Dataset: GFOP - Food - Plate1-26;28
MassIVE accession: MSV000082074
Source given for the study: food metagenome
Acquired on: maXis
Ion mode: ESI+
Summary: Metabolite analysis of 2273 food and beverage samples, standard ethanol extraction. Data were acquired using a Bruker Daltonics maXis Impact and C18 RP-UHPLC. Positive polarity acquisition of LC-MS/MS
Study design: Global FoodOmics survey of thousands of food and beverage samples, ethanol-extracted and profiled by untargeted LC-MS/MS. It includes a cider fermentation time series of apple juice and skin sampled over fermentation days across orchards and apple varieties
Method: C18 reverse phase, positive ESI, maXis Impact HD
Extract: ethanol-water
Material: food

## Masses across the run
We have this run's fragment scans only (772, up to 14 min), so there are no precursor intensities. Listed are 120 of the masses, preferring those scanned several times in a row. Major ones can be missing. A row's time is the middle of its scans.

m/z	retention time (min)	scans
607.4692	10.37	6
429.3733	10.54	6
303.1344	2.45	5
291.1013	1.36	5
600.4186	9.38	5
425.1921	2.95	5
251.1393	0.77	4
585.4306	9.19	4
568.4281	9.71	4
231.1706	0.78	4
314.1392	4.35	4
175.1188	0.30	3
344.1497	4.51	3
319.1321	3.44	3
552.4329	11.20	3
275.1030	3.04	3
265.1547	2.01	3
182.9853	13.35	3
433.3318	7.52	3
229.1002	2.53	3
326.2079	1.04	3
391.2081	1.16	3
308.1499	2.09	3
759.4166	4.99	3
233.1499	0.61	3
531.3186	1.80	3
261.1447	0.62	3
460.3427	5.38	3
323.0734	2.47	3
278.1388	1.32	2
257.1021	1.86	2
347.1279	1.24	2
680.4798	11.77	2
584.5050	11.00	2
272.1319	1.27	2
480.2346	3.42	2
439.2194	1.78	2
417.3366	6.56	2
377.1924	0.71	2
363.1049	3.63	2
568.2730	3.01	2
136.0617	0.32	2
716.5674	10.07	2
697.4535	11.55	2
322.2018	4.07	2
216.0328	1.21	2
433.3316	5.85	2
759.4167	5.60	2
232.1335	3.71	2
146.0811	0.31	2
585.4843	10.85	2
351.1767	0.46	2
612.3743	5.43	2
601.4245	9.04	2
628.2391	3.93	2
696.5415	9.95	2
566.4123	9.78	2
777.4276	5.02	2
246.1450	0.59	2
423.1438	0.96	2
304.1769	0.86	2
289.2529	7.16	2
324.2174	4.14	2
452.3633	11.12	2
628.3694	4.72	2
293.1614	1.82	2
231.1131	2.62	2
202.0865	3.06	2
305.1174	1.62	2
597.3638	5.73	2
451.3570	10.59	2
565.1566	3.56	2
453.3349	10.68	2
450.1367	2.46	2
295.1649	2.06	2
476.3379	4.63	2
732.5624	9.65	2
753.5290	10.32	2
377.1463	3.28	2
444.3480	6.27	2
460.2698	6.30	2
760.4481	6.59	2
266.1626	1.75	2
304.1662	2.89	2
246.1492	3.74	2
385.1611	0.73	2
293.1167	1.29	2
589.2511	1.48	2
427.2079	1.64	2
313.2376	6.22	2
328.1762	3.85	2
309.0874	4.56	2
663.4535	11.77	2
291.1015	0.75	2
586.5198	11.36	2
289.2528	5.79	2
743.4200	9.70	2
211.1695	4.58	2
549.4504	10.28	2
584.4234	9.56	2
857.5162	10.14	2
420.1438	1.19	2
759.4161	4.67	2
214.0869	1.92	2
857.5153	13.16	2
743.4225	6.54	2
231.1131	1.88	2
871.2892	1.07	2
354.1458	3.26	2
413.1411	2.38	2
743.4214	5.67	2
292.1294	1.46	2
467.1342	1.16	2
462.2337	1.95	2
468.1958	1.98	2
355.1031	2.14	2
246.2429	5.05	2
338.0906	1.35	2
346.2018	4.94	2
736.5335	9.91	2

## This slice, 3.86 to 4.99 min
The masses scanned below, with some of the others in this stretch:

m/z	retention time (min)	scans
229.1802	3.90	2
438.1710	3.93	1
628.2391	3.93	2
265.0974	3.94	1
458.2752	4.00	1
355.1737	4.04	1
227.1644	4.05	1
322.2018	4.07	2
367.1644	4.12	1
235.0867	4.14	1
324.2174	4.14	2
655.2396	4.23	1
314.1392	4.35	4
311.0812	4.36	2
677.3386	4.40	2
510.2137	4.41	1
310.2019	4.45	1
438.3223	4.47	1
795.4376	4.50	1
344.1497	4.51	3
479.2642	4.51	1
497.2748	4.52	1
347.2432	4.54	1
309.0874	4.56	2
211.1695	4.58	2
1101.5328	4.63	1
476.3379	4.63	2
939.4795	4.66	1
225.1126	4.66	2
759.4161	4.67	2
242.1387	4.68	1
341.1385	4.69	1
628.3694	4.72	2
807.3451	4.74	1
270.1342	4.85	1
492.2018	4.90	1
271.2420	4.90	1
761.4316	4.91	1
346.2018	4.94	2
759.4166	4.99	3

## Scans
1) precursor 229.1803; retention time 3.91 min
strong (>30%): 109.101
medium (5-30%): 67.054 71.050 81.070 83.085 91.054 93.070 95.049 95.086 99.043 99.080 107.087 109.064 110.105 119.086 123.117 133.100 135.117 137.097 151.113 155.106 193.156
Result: C13H25O3+; most likely C13H24O3 as [M+H]+. No structure assigned. (p = 0.94).
Fragment ions: m/z 67.054 C5H7+ loss of C8H18O3; m/z 71.050 C4H7O+ loss of C9H18O2; m/z 81.070 C6H9+ loss of C7H16O3; m/z 83.085 C6H11+ loss of C7H14O3; m/z 91.054 C7H7+; m/z 93.070 C7H9+; m/z 95.049 C6H7O+; m/z 95.086 C7H11+ loss of C6H14O3; m/z 99.080 C6H11O+ loss of C7H14O2; m/z 109.064 C7H9O+; m/z 109.101 C8H13+ loss of C5H12O3; m/z 119.086 C9H11+; m/z 123.117 C9H15+ loss of C4H10O3; m/z 135.117 C10H15+; m/z 155.106 C9H15O2+ loss of C4H10O

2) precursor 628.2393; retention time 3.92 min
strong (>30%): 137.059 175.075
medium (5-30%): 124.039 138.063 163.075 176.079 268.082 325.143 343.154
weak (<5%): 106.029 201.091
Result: C32H38NO12+; most likely C32H37NO12 as [M+H]+. No structure assigned. (p = 0.70).
Fragment ions: m/z 106.029 C6H4NO+; m/z 124.039 C6H6NO2+; m/z 137.059 C8H9O2+; m/z 163.075 C10H11O2+; m/z 175.075 C11H11O2+; m/z 201.091 C13H13O2+; m/z 268.082 C12H14NO6+; m/z 325.143 C20H21O4+; m/z 343.154 C20H23O5+

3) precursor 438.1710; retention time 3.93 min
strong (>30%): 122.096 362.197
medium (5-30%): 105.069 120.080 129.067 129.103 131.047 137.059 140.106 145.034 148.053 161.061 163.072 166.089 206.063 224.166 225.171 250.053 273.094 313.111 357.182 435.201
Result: Tentatively Pazopanib, Cc1ccc(Nc2nccc(N(C)c3ccc4c(C)n(C)nc4c3)n2)cc1S(N)(=O)=O (C21H23N7O2S, [M+H]+). (p = 0.58).
Fragment ions: m/z 122.096 C8H12N+; m/z 129.103 C6H13N2O+; m/z 131.047 C7H5N3+•; m/z 137.059 C8H9O2+; m/z 140.106 C8H14NO+; m/z 163.072 C6H7N6+; m/z 166.089 C6H16NO2S+; m/z 206.063 C11H12NOS+; m/z 273.094 C16H17O2S+ loss of C5H7N7; m/z 313.111 C16H17N4OS+ loss of C5H7N3O; m/z 357.182 C21H21N6+ loss of H3NO2S; m/z 362.197 C21H24N5O+ loss of N2OS

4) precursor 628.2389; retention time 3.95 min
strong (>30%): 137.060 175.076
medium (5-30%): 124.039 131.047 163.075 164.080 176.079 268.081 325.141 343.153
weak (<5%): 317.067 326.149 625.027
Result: Composition C32H38NO12+; not identified further. (p = 0.92).
Fragment ions: m/z 124.039 C6H6NO2+; m/z 137.060 C8H9O2+; m/z 163.075 C10H11O2+; m/z 175.076 C11H11O2+; m/z 268.081 C12H14NO6+; m/z 343.153 C20H23O5+

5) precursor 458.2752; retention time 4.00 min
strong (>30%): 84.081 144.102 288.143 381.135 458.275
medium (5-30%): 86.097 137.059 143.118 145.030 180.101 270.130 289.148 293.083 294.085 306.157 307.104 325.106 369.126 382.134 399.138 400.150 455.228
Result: Best ion formula, uncertain: C23H40NO8+. A better scan would help confirm this. (p = 0.76).
Fragment ions: m/z 84.081 C5H10N+; m/z 86.097 C5H12N+; m/z 137.059 C8H9O2+; m/z 144.102 C7H14NO2+; m/z 180.101 C10H14NO2+; m/z 288.143 C13H22NO6+ loss of C10H18O2; m/z 458.275 precursor

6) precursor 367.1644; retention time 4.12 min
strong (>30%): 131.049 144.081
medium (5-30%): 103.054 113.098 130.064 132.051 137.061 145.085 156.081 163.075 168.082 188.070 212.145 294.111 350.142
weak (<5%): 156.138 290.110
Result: Small ions: 156.081 C11H10N+, 144.081 C10H10N+, 103.054 C8H7+. No formula scored well. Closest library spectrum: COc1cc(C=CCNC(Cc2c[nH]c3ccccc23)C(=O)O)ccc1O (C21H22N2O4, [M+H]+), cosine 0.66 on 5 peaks; too weak to name it.

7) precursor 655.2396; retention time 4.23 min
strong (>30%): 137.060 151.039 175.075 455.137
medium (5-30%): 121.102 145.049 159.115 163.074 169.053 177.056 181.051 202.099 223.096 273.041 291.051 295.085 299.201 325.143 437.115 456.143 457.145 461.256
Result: Best ion formula, uncertain: C34H39O13+. (p = 0.81).
Fragment ions: m/z 137.060 C8H9O2+; m/z 145.049 C6H9O4+; m/z 151.039 C8H7O3+; m/z 163.074 C10H11O2+; m/z 175.075 C11H11O2+; m/z 223.096 C12H15O4+; m/z 291.051 C14H11O7+; m/z 299.201 C20H27O2+; m/z 325.143 C20H21O4+

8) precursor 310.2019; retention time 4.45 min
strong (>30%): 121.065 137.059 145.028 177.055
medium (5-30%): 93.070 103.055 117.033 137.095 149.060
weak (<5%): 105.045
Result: C17H28NO4+; most likely C17H24O4 as [M+NH4]+. No structure assigned. (p = 0.72).
Chance of each structure for C17H24O4 [M+NH4]+: Gingerdione, CCCCCC(=O)CC(=O)CCc1ccc(O)c(OC)c1: 0.23; 6-Hydroxyshogaol, CCCCC(O)C=CC(=O)CCc1ccc(O)c(OC)c1: 0.05; not listed: 0.72
Fragment ions: m/z 93.070 C7H9+; m/z 103.055 C8H7+; m/z 117.033 C8H5O+; m/z 121.065 C8H9O+ loss of C9H19NO3; m/z 137.059 C8H9O2+ loss of C9H19NO2; m/z 145.028 C9H5O2+; m/z 149.060 C9H9O2+ loss of C8H19NO2

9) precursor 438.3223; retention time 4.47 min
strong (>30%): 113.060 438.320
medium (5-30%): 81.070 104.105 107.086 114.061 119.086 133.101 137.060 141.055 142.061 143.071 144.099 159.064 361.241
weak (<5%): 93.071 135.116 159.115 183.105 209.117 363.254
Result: Best ion formula, uncertain: C25H44NO5+. (p = 0.76).
Fragment ions: m/z 81.070 C6H9+; m/z 93.071 C7H9+; m/z 107.086 C8H11+; m/z 113.060 C6H9O2+; m/z 119.086 C9H11+; m/z 133.101 C10H13+; m/z 135.116 C10H15+; m/z 137.060 C8H9O2+; m/z 141.055 C7H9O3+; m/z 143.071 C7H11O3+; m/z 209.117 C12H17O3+; m/z 438.320 precursor

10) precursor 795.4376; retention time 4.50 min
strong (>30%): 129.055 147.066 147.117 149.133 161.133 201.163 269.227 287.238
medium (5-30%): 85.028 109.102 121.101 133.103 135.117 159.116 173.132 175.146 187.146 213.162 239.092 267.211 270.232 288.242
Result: Small ions: 161.133 C12H17+, 147.117 C11H15+, 135.117 C10H15+, 129.055 C6H9O3+, 121.101 C9H13+, 85.028 C4H5O2+. No formula scored well. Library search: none.

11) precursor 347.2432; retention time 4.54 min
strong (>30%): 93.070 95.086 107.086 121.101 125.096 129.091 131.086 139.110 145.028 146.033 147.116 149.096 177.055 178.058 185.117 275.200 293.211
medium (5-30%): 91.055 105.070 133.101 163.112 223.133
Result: Composition C18H35O6+; not identified further. (p = 0.99).
Fragment ions: m/z 91.055 C7H7+; m/z 93.070 C7H9+; m/z 95.086 C7H11+; m/z 105.070 C8H9+; m/z 107.086 C8H11+; m/z 121.101 C9H13+; m/z 125.096 C8H13O+; m/z 129.091 C7H13O2+; m/z 131.086 C10H11+; m/z 133.101 C10H13+; m/z 147.116 C11H15+; m/z 149.096 C10H13O+; m/z 163.112 C11H15O+; m/z 185.117 C10H17O3+ loss of C8H18O3; m/z 293.211 C18H29O3+ loss of 3 H2O

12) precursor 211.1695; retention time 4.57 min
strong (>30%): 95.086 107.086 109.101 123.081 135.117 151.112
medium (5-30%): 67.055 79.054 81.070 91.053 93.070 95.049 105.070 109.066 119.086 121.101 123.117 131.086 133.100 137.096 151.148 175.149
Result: C13H23O2+; most likely C13H22O2 as [M+H]+. No structure assigned. (p = 0.81).
Fragment ions: m/z 67.055 C5H7+ loss of C8H16O2; m/z 79.054 C6H7+ loss of C7H16O2; m/z 81.070 C6H9+ loss of C7H14O2; m/z 91.053 C7H7+; m/z 93.070 C7H9+ loss of C6H14O2; m/z 95.049 C6H7O+ loss of C7H16O; m/z 95.086 C7H11+ loss of C6H12O2; m/z 105.070 C8H9+; m/z 107.086 C8H11+ loss of C5H12O2; m/z 109.066 C7H9O+ loss of C6H14O; m/z 109.101 C8H13+ loss of C5H10O2; m/z 121.101 C9H13+ loss of C4H10O2; m/z 123.081 C8H11O+ loss of C5H12O; m/z 123.117 C9H15+ loss of C4H8O2; m/z 131.086 C10H11+; m/z 133.100 C10H13+; m/z 135.117 C10H15+ loss of C3H8O2; m/z 137.096 C9H13O+ loss of C4H10O; m/z 151.112 C10H15O+ loss of C3H8O; m/z 151.148 C11H19+ loss of C2H4O2; m/z 175.149 C13H19+ loss of 2 H2O

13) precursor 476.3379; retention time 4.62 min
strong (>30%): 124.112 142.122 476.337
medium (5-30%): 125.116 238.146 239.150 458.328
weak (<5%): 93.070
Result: C28H46NO5+; most likely C28H45NO5 as [M+H]+. No structure assigned. (p = 0.75).
Fragment ions: m/z 93.070 C7H9+; m/z 124.112 C8H14N+; m/z 142.122 C8H16NO+; m/z 458.328 C28H44NO4+ loss of H2O; m/z 476.337 precursor

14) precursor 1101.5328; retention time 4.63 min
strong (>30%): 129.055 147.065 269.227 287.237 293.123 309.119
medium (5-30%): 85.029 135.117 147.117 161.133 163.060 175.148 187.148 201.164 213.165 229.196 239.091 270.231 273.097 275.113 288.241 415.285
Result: Tentatively C=CC(C)(CCC=C(CO)CCC=C(C)CCC=C(C)COC1OC(COC2OC(C)C(O)C(O)C2O)C(OC2OC(C)C(O)C(O)C2O)C(O)C1O)OC1OC(CO)C(OC2OC(CO)C(O)C(O)C2O)C(O)C1O or a related isomer (C50H84O26, [M+H]+). (p = 0.52).
Chance of each structure for C50H84O26 [M+H]+: C=CC(C)(CCC=C(CO)CCC=C(C)CCC=C(C)COC1OC(COC2OC(C)C(O)C(O)C2O)C(OC2OC(C)C(O)C(O)C2O)C(O)C1O)OC1OC(CO)C(OC2OC(CO)C(O)C(O)C2O)C(O)C1O: 0.08; C=CC(C)(CCC=C(C)CCC=C(C)C(O)CC=C(C)COC1OC(COC2OC(C)C(O)C(O)C2O)C(OC2OC(C)C(O)C(O)C2O)C(O)C1O)OC1OC(CO)C(O)C(O)C1OC1OC(CO)C(O)C(O)C1O: 0.06; Capsianoside III, C=CC(C)(CCC=C(C)CCC=C(C)CCC=C(C)COC1OC(CO)C(O)C(O)C1OC1OC(COC2OC(C)C(O)C(O)C2O)C(O)C(O)C1O)OC1OC(CO)C(O)C(O)C1OC1OC(CO)C(O)C(O)C1O: 0.03; not listed: 0.83
Fragment ions: m/z 85.029 C4H5O2+; m/z 129.055 C6H9O3+; m/z 135.117 C10H15+; m/z 147.065 C6H11O4+; m/z 147.117 C11H15+; m/z 161.133 C12H17+; m/z 163.060 C6H11O5+; m/z 175.148 C13H19+; m/z 187.148 C14H19+; m/z 201.164 C15H21+; m/z 213.165 C16H21+; m/z 229.196 C17H25+; m/z 239.091 C12H15O5+; m/z 269.227 C20H29+; m/z 273.097 C12H17O7+; m/z 275.113 C12H19O7+; m/z 287.237 C20H31O+; m/z 293.123 C12H21O8+; m/z 309.119 C12H21O9+; m/z 415.285 C26H39O4+

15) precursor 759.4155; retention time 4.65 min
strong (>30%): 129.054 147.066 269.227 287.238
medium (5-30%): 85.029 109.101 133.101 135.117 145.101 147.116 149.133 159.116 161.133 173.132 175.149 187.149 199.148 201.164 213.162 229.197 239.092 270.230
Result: C38H63O15+; most likely C38H62O15 as [M+H]+. No structure assigned. (p = 0.82). Class: Prenol lipids.
Fragment ions: m/z 85.029 C4H5O2+; m/z 109.101 C8H13+; m/z 129.054 C6H9O3+; m/z 133.101 C10H13+; m/z 135.117 C10H15+; m/z 145.101 C11H13+; m/z 147.066 C6H11O4+; m/z 147.116 C11H15+; m/z 149.133 C11H17+; m/z 159.116 C12H15+; m/z 161.133 C12H17+; m/z 173.132 C13H17+; m/z 175.149 C13H19+; m/z 199.148 C15H19+; m/z 201.164 C15H21+; m/z 239.092 C12H15O5+; m/z 269.227 C20H29+; m/z 287.238 C20H31O+

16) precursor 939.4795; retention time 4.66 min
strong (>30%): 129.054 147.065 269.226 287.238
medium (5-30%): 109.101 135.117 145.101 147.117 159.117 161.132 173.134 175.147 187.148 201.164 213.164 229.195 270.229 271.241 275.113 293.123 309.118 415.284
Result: Small ions: 161.132 C12H17+, 159.117 C12H15+, 147.117 C11H15+, 147.065 C6H11O4+, 145.101 C11H13+, 135.117 C10H15+, 129.054 C6H9O3+, 109.101 C8H13+. No formula scored well. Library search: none.

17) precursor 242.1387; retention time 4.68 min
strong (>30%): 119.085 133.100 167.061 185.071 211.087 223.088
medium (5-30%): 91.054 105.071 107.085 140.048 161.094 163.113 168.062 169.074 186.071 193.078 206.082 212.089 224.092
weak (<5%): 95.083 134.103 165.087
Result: Composition C12H20NO4+; not identified further. Another ion of the same compound would help confirm this. Some main peaks are unassigned, so the spectrum may be mixed.

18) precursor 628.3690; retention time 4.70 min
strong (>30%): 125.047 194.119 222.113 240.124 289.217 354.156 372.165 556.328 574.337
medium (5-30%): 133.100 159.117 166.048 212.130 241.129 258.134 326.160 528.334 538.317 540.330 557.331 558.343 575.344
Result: Losses from the precursor: 3 H2O to 574.337. Small ions: 159.117 C12H15+. No formula scored well. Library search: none.

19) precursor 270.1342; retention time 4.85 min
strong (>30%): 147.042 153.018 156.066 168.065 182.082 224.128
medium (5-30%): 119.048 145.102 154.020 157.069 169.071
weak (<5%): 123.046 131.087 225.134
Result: Best ion formula, uncertain: C13H20NO5+. (p = 0.81).
Fragment ions: m/z 119.048 C8H7O+ loss of C5H13NO4; m/z 153.018 C7H5O4+ loss of C6H15NO; m/z 156.066 C7H10NO3+ loss of C6H10O2; m/z 168.065 C8H10NO3+ loss of C5H10O2; m/z 182.082 C9H12NO3+ loss of C4H8O2; m/z 224.128 C12H18NO3+ loss of CH2O2

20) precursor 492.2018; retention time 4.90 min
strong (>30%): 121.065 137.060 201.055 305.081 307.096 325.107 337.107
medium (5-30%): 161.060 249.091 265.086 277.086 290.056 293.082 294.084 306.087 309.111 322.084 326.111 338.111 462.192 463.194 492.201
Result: Tentatively COc1cc(C2Oc3c(OC)cc(C=CC(=O)NCCc4ccc(O)cc4)cc3C2CO)ccc1O (C28H29NO7, [M+H]+). (p = 0.53). Class: 2-arylbenzofuran flavonoids.
Chance of each structure for C28H29NO7 [M+H]+: COc1cc(C2Oc3c(OC)cc(C=CC(=O)NCCc4ccc(O)cc4)cc3C2CO)ccc1O: 0.53; not listed: 0.47
Fragment ions: m/z 121.065 C8H9O+; m/z 137.060 C8H9O2+; m/z 161.060 C10H9O2+; m/z 201.055 C12H9O3+; m/z 249.091 C17H13O2+; m/z 265.086 C17H13O3+; m/z 277.086 C18H13O3+; m/z 293.082 C18H13O4+ loss of C10H17NO3; m/z 305.081 C19H13O4+ loss of C9H17NO3; m/z 307.096 C19H15O4+ loss of C9H15NO3; m/z 325.107 C19H17O5+ loss of C9H13NO2; m/z 337.107 C20H17O5+ loss of C8H13NO2; m/z 462.192 C27H28NO6+ loss of CH2O; m/z 492.201 precursor

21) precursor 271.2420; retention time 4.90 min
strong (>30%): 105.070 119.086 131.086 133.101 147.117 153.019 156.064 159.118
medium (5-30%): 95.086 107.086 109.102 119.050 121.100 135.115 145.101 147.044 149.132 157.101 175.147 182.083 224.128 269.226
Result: Composition C20H31+; not identified further.

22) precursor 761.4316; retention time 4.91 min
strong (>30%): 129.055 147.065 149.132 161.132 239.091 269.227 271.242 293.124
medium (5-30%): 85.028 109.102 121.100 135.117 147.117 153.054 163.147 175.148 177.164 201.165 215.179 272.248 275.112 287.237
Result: Small ions: 161.132 C12H17+, 149.132 C11H17+, 147.117 C11H15+, 147.065 C6H11O4+, 135.117 C10H15+, 129.055 C6H9O3+, 85.028 C4H5O2+. No formula scored well. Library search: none.

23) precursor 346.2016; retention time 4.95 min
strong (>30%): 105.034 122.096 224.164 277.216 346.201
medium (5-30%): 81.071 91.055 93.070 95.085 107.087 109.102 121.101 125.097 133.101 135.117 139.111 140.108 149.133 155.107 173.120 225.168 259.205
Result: Best ion formula, uncertain: C20H28NO4+. (p = 0.79).
Fragment ions: m/z 91.055 C7H7+; m/z 93.070 C7H9+; m/z 95.085 C7H11+; m/z 105.034 C7H5O+; m/z 109.102 C8H13+; m/z 121.101 C9H13+; m/z 122.096 C8H12N+; m/z 133.101 C10H13+; m/z 135.117 C10H15+; m/z 149.133 C11H17+ loss of C9H11NO4; m/z 155.107 C9H15O2+ loss of C11H13NO2; m/z 173.120 C12H15N+•; m/z 224.164 C13H22NO2+ loss of C7H6O2; m/z 259.205 C18H27O+ loss of C2HNO3; m/z 346.201 precursor

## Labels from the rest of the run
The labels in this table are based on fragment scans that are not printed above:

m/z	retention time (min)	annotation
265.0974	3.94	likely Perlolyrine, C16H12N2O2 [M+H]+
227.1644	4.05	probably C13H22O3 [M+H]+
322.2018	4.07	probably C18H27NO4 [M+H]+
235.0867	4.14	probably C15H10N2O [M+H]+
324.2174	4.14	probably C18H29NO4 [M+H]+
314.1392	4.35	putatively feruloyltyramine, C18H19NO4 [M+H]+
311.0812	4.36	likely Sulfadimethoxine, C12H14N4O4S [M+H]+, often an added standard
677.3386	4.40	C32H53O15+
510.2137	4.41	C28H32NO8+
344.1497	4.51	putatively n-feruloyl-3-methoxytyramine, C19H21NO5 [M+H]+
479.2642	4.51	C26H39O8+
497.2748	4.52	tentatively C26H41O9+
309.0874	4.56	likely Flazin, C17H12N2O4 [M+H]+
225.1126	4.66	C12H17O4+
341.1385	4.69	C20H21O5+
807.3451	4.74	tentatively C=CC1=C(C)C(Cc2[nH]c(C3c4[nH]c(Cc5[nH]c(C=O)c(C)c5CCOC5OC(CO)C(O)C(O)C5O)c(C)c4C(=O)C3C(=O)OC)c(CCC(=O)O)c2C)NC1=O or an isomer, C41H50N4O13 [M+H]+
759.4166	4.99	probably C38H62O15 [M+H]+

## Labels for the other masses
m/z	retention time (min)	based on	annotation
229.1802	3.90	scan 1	probably C13H24O3 [M+H]+
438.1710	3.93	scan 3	tentatively Pazopanib, C21H23N7O2S [M+H]+
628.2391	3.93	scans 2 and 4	probably C32H37NO12 [M+H]+
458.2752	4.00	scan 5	tentatively C23H40NO8+
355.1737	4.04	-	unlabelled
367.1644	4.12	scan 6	unlabelled
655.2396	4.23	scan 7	tentatively C34H39O13+
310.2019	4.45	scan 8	probably C17H24O4 [M+NH4]+
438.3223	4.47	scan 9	tentatively C25H44NO5+
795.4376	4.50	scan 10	unlabelled
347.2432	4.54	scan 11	C18H35O6+
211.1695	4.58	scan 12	probably C13H22O2 [M+H]+
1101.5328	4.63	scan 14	tentatively C=CC(C)(CCC=C(CO)CCC=C(C)CCC=C(C)COC1OC(COC2OC(C)C(O)C(O)C2O)C(OC2OC(C)C(O)C(O)C2O)C(O)C1O)OC1OC(CO)C(OC2OC(CO)C(O)C(O)C2O)C(O)C1O or an isomer, C50H84O26 [M+H]+
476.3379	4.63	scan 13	probably C28H45NO5 [M+H]+
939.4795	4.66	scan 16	unlabelled
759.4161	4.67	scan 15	probably C38H62O15 [M+H]+
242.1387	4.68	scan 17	probably C12H20NO4+ (the spectrum may be mixed)
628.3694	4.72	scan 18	unlabelled
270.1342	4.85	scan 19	tentatively C13H20NO5+
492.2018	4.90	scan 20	tentatively COc1cc(C2Oc3c(OC)cc(C=CC(=O)NCCc4ccc(O)cc4)cc3C2CO)ccc1O, C28H29NO7 [M+H]+
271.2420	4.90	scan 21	probably C20H31+
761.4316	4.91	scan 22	unlabelled
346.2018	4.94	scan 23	tentatively C20H28NO4+